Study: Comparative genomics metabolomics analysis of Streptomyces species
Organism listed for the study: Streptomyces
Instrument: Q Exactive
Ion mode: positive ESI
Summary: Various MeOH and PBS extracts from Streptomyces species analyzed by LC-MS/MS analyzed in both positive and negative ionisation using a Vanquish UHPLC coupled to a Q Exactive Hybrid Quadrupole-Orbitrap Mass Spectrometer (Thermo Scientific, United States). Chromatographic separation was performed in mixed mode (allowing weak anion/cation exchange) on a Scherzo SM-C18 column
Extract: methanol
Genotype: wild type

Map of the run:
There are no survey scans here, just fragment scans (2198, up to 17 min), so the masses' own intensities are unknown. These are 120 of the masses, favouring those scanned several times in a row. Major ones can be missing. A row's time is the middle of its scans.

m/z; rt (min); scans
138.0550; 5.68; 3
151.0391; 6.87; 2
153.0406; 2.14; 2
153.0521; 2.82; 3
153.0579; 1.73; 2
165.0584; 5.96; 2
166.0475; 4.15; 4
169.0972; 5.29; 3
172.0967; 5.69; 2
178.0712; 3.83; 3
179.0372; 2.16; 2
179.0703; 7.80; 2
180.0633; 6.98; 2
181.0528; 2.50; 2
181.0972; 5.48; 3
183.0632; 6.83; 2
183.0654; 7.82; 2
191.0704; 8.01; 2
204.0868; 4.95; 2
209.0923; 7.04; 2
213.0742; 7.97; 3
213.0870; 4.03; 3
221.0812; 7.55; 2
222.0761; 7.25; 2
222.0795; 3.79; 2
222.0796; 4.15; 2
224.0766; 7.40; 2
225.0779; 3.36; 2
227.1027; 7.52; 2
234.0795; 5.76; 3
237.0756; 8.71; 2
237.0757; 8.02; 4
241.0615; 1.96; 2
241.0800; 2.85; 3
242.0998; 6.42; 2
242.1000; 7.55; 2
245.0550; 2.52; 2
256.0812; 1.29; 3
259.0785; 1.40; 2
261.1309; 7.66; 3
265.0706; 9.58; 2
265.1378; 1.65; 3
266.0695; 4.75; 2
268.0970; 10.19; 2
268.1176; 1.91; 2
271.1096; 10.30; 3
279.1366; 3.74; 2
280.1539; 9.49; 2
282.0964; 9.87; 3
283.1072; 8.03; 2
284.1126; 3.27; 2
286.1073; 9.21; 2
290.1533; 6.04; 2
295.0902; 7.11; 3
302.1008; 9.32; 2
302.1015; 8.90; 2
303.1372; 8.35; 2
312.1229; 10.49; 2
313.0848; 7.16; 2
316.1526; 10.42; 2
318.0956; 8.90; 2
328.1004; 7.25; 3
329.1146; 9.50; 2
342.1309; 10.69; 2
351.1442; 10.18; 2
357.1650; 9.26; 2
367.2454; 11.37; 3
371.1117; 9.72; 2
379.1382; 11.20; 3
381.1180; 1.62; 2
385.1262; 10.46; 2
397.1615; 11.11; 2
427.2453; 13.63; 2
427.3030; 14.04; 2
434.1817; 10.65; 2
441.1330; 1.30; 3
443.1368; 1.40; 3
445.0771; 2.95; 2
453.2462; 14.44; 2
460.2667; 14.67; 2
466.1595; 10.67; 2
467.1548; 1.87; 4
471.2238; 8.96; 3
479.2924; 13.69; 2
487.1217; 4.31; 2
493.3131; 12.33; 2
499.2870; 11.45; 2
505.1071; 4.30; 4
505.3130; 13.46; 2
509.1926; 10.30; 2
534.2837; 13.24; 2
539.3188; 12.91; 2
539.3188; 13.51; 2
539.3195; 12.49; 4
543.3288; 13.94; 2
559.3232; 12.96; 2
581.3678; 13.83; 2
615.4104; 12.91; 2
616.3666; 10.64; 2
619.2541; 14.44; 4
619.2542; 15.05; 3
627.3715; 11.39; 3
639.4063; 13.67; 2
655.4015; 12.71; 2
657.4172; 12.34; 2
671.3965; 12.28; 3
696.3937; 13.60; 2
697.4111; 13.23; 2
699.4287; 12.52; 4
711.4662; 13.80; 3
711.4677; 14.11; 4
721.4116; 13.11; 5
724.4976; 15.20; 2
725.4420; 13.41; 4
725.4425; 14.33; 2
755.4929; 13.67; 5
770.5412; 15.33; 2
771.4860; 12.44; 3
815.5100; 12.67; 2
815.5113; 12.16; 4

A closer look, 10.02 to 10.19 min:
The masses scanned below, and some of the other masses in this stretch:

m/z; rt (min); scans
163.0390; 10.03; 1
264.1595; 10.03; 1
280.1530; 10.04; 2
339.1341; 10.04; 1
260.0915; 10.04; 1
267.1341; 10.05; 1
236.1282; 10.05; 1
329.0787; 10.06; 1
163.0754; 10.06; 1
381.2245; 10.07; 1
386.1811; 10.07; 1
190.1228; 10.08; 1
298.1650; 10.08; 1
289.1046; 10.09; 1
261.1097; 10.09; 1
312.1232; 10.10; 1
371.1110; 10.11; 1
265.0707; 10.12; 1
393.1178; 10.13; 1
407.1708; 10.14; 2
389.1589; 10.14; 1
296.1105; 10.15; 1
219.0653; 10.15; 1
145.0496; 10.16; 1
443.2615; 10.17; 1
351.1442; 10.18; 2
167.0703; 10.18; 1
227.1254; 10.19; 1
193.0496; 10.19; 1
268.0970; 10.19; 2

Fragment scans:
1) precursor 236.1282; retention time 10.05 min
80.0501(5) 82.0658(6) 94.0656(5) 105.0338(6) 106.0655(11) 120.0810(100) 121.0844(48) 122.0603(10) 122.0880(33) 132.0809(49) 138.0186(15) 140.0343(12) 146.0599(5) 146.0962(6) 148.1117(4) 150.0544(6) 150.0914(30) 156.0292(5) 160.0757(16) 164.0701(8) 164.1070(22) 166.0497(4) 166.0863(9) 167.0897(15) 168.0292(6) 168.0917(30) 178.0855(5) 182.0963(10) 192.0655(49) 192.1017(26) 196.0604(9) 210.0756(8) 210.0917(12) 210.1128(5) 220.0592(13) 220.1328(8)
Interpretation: Fragment formulas: 132.0809 C9H10N+, 120.0810 C8H10N+. Ion C13H18NO3+, likely [M+H]+ of C13H17NO3; structure open.

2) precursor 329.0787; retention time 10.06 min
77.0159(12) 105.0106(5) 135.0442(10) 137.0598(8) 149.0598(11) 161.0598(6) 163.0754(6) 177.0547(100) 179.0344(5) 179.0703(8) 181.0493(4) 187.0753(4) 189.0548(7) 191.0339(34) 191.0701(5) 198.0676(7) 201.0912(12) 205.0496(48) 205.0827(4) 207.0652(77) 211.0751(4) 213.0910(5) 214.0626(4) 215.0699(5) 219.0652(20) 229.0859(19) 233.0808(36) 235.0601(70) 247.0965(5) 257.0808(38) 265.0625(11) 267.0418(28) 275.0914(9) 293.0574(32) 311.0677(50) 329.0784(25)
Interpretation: Mass differences fit 2 H2O to 293.0574, CH2O2 + H2O to 265.0625. [M+H]+ of C15H17ClO6; a weak lead is Peyroisocoumarin A, COc1cc(O)c2c(=O)oc(CC(O)C(Cl)C(C)O)cc2c1 or something close to it. Class: Isocoumarins and derivatives.
Ranked candidates for C15H17ClO6 [M+H]+: Peyroisocoumarin A, COc1cc(O)c2c(=O)oc(CC(O)C(Cl)C(C)O)cc2c1 (0.41); COc1cc(O)c2c(=O)oc(CC(O)CC(O)CCl)cc2c1 (in silico) (0.03); other (0.56)

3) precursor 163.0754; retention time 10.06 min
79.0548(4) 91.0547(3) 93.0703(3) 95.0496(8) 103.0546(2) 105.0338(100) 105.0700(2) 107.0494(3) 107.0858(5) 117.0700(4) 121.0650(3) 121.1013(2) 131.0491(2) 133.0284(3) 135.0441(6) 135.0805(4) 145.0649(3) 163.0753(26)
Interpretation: Fragments: 135.0441 C8H7O2+, 107.0858 C8H11+, 105.0338 C7H5O+, 95.0496 C6H7O+, 79.0548 C6H7+. The ion is C10H11O2+.

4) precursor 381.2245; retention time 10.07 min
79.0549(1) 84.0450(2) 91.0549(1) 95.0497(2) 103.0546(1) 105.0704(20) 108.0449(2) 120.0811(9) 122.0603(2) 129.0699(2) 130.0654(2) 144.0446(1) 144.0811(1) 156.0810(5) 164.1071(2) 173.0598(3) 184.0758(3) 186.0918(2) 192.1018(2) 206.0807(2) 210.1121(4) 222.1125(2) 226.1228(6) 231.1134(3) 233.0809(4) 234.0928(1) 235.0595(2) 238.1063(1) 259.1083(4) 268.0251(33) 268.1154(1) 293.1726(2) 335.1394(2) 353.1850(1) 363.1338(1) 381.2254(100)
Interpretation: By mass alone: 156.0810 C11H10N+, 120.0811 C8H10N+, 108.0449 C6H6NO+, 105.0704 C8H9+, 95.0497 C6H7O+. Possible markers: 120.0811 (phenylalanine immonium).

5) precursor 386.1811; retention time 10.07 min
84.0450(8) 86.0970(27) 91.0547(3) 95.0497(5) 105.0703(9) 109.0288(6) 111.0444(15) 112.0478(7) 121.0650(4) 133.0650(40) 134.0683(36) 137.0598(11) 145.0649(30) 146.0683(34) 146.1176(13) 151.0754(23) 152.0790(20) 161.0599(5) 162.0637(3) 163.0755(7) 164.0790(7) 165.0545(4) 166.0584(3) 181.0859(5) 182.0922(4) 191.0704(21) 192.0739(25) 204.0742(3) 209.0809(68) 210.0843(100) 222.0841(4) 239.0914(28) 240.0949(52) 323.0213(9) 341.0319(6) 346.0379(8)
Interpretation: By mass alone: 146.1176 C7H16NO2+, 111.0444 C6H7O2+, 105.0703 C8H9+, 86.0970 C5H12N+, 84.0450 C4H6NO+. Possible markers: 86.0970 (leucine or isoleucine immonium).

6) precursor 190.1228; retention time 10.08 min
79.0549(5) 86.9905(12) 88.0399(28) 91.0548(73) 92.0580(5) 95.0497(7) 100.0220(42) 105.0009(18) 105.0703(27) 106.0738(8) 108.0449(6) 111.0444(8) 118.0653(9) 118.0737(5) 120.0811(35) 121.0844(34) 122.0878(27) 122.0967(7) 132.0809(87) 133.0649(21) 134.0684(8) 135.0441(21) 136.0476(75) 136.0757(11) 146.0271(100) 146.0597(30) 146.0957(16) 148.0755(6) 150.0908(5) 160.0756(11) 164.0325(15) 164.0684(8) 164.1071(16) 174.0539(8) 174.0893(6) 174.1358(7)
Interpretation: Assigned ions: 146.0597 C9H8NO+, 132.0809 C9H10N+, 120.0811 C8H10N+, 91.0548 C7H7+. Ion C12H16NO+, likely [M+H]+ of C12H15NO; structure open. Some main peaks are unassigned, so the spectrum may be mixed.

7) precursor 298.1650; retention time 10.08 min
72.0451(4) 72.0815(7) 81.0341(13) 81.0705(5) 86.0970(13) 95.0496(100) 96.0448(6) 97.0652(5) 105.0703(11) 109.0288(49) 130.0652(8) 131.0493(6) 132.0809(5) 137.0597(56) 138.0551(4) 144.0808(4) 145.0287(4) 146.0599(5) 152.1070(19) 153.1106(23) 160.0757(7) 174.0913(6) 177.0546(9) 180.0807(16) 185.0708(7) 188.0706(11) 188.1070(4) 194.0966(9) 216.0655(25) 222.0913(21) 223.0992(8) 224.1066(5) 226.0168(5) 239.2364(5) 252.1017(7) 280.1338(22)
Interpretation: Mass differences fit C6H10O4 to 152.1070. Ion C15H24NO5+, likely [M+H]+ of C15H23NO5; structure open.

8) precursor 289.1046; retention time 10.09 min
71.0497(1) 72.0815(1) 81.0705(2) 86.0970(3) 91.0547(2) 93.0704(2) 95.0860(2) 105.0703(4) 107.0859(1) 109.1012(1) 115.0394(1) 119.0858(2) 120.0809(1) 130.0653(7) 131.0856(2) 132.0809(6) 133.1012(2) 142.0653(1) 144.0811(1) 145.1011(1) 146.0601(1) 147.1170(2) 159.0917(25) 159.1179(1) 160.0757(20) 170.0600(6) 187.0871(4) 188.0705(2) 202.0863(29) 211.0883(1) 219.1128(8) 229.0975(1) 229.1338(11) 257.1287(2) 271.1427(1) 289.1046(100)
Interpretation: Best ion formula, uncertain: C14H18NaO5+. A better scan would help confirm this.

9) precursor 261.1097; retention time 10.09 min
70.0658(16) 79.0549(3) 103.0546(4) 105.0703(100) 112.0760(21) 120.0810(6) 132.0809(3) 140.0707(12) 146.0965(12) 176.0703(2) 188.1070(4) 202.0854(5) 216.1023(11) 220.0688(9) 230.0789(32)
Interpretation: By mass alone: 140.0707 C7H10NO2+, 120.0810 C8H10N+, 112.0760 C6H10NO+, 105.0703 C8H9+, 70.0658 C4H8N+. Possible markers: 70.0658 (proline immonium).

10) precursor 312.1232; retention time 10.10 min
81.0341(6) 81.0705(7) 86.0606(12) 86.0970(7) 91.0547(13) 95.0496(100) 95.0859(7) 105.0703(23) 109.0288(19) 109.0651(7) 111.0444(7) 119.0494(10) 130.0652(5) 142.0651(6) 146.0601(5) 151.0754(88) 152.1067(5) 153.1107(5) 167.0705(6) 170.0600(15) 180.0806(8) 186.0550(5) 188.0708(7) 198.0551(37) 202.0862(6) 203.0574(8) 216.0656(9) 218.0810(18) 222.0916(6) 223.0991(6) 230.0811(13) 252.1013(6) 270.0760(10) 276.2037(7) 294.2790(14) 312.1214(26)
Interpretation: Mass differences fit C3H6 to 270.0760. Peaks explained: 218.0810 C12H12NO3+, 198.0551 C12H8NO2+, 151.0754 C9H11O2+, 109.0288 C6H5O2+, 105.0703 C8H9+, 95.0496 C6H7O+. Best ion formula, uncertain: C18H18NO4+.

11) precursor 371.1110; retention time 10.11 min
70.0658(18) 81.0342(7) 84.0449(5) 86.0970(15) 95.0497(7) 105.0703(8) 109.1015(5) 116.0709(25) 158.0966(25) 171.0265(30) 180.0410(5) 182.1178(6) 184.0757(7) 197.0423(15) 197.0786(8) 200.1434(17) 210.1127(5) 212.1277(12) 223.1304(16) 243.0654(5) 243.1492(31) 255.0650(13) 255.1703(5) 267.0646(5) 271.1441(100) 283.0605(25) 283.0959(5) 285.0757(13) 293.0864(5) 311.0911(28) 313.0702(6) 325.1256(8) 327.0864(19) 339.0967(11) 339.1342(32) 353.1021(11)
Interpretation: Mass differences fit H2O to 353.1021, C2H4O2 to 311.0911. By mass alone: 158.0966 C11H12N+, 116.0709 C5H10NO2+, 105.0703 C8H9+, 86.0970 C5H12N+, 70.0658 C4H8N+. Possible markers: 70.0658 (proline immonium).

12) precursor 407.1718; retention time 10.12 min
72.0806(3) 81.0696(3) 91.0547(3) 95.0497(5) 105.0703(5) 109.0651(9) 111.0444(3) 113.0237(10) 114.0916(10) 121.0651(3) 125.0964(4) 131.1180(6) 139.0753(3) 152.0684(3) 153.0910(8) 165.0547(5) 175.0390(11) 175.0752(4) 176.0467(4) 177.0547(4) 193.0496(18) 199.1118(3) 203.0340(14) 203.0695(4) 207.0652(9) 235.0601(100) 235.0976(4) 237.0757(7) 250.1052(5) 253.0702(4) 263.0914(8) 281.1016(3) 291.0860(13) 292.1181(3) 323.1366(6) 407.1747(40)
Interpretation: Assigned ions: 235.0601 C12H11O5+, 203.0340 C11H7O4+, 193.0496 C10H9O4+. Ion C21H27O8+, likely [M+H]+ of C21H26O8; structure open.
Ranked candidates for C21H26O8 [M+H]+: COc1cc(O)c2c(c1OC)C=CCC(O)C(O)C(=O)C=CC(C)C(C)OC2=O (0.08); COc1cc(O)c2c(c1)C1OC1CC(O)C(OC)C(=O)C=CC(C)C(C)OC2=O (in silico) (0.04); other (0.88)

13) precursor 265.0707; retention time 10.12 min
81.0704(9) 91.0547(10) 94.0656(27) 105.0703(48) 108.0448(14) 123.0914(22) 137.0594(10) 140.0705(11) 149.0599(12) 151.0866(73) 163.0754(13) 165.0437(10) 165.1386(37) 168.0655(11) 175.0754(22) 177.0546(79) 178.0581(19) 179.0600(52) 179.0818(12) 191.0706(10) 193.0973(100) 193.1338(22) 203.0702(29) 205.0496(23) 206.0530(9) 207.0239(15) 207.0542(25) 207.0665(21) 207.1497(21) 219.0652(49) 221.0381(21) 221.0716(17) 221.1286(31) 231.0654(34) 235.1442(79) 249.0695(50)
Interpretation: Mass differences fit CH2O2 to 219.0652, C2H4O2 to 205.0496. Assigned ions: 219.0652 C12H11O4+, 177.0546 C10H9O3+. Best ion formula, uncertain: C13H13O6+. Some main peaks are unassigned, so the spectrum may be mixed.

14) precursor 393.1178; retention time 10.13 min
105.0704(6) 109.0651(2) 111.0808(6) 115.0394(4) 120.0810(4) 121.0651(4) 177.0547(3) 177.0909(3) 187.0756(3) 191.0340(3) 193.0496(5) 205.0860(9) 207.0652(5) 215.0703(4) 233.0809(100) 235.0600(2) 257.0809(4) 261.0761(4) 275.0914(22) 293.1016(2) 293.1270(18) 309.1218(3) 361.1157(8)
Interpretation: Assigned product ions: 275.0914 C15H15O5+, 233.0809 C13H13O4+. The ion is C19H21O9+.

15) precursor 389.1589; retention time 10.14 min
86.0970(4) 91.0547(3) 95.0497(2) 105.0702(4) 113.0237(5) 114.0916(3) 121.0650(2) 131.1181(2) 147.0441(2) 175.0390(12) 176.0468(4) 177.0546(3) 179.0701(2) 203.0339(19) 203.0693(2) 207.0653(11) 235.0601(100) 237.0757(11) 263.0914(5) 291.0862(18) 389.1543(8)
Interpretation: Comes out with scan 12, and together they fit one molecule, C21H26O8, as [M+H]+ there and [M+H-H2O]+ here. That would make the ion C21H25O7+.

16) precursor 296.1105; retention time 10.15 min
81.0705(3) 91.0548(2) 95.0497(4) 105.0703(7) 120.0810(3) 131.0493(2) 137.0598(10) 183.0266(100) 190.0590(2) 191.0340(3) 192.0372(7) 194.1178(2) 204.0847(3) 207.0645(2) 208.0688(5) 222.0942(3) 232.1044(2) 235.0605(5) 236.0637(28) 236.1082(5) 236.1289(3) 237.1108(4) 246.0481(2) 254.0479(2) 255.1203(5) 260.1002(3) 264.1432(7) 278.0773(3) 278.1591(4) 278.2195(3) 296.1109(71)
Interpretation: Best ion formula, uncertain: C12H19NNaO6+. Another ion of the same compound would help confirm this.

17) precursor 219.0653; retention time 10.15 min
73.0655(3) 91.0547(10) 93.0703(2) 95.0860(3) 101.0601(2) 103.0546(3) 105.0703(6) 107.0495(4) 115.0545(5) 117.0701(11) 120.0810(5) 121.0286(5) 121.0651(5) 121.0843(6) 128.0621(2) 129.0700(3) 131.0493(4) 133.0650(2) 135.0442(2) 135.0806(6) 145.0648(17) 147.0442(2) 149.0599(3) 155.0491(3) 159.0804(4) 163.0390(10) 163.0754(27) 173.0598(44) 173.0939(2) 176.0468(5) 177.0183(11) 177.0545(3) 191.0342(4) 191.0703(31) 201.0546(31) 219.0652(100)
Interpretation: Level 4: C12H11O4+.

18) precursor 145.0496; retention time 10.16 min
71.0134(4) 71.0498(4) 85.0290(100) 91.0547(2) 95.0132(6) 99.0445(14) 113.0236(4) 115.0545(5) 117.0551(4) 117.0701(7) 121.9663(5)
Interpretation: Assigned product ions: 117.0551 C5H9O3+, 99.0445 C5H7O2+, 95.0132 C5H3O2+, 85.0290 C4H5O2+. The ion is C6H9O4+.

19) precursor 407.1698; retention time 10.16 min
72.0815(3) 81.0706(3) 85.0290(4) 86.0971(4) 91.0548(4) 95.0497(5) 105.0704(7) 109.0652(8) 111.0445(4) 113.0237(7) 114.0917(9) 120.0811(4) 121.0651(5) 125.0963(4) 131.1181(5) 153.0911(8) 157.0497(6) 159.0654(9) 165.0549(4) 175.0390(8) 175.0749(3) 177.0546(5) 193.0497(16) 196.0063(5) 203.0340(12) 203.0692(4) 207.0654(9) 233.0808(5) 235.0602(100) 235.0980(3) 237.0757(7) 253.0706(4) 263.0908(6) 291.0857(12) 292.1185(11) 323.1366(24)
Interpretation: Ion C21H27O8+, likely [M+H]+ of C21H26O8; structure open.
Ranked candidates for C21H26O8 [M+H]+: COc1cc(O)c2c(c1OC)C=CCC(O)C(O)C(=O)C=CC(C)C(C)OC2=O (0.08); COc1cc(O)c2c(c1)C1OC1CC(O)C(OC)C(=O)C=CC(C)C(C)OC2=O (in silico) (0.04); other (0.88)

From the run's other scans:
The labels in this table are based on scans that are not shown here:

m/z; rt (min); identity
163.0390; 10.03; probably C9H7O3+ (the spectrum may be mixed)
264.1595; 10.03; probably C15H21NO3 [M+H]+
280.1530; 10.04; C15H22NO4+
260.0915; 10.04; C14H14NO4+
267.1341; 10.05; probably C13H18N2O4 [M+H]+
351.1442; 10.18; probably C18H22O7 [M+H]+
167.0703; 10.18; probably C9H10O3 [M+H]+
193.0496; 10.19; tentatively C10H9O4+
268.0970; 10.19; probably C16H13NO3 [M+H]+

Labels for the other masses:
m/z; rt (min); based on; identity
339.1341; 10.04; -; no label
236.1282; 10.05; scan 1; probably C13H17NO3 [M+H]+
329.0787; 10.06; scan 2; tentatively Peyroisocoumarin A or an isomer, C15H17ClO6 [M+H]+
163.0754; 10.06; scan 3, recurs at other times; C10H11O2+ (perhaps background, or a peak's tail)
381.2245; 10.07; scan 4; no label
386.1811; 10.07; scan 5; no label
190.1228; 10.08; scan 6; probably C12H15NO [M+H]+ (the spectrum may be mixed)
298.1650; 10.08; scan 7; probably C15H23NO5 [M+H]+
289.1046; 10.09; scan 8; tentatively C14H18NaO5+
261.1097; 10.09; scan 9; no label
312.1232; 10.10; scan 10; tentatively C18H18NO4+
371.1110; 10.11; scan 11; no label
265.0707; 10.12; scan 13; tentatively C13H13O6+ (the spectrum may be mixed)
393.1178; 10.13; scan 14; C19H21O9+
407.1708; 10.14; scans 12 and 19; probably C21H26O8 [M+H]+
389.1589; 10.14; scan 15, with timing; probably [M+H-H2O]+ of the molecule that gives 407.1708 (C21H26O8)
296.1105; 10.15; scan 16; tentatively C12H19NNaO6+
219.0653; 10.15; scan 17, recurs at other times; C12H11O4+ (perhaps background, or a peak's tail)
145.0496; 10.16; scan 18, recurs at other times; C6H9O4+ (perhaps background, or a peak's tail)
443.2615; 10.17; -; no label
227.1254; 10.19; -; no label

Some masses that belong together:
- At 10.14 min, 2 masses probably come from one molecule, C21H26O8: 407.1708 [M+H]+ and 389.1589 [M+H-H2O]+.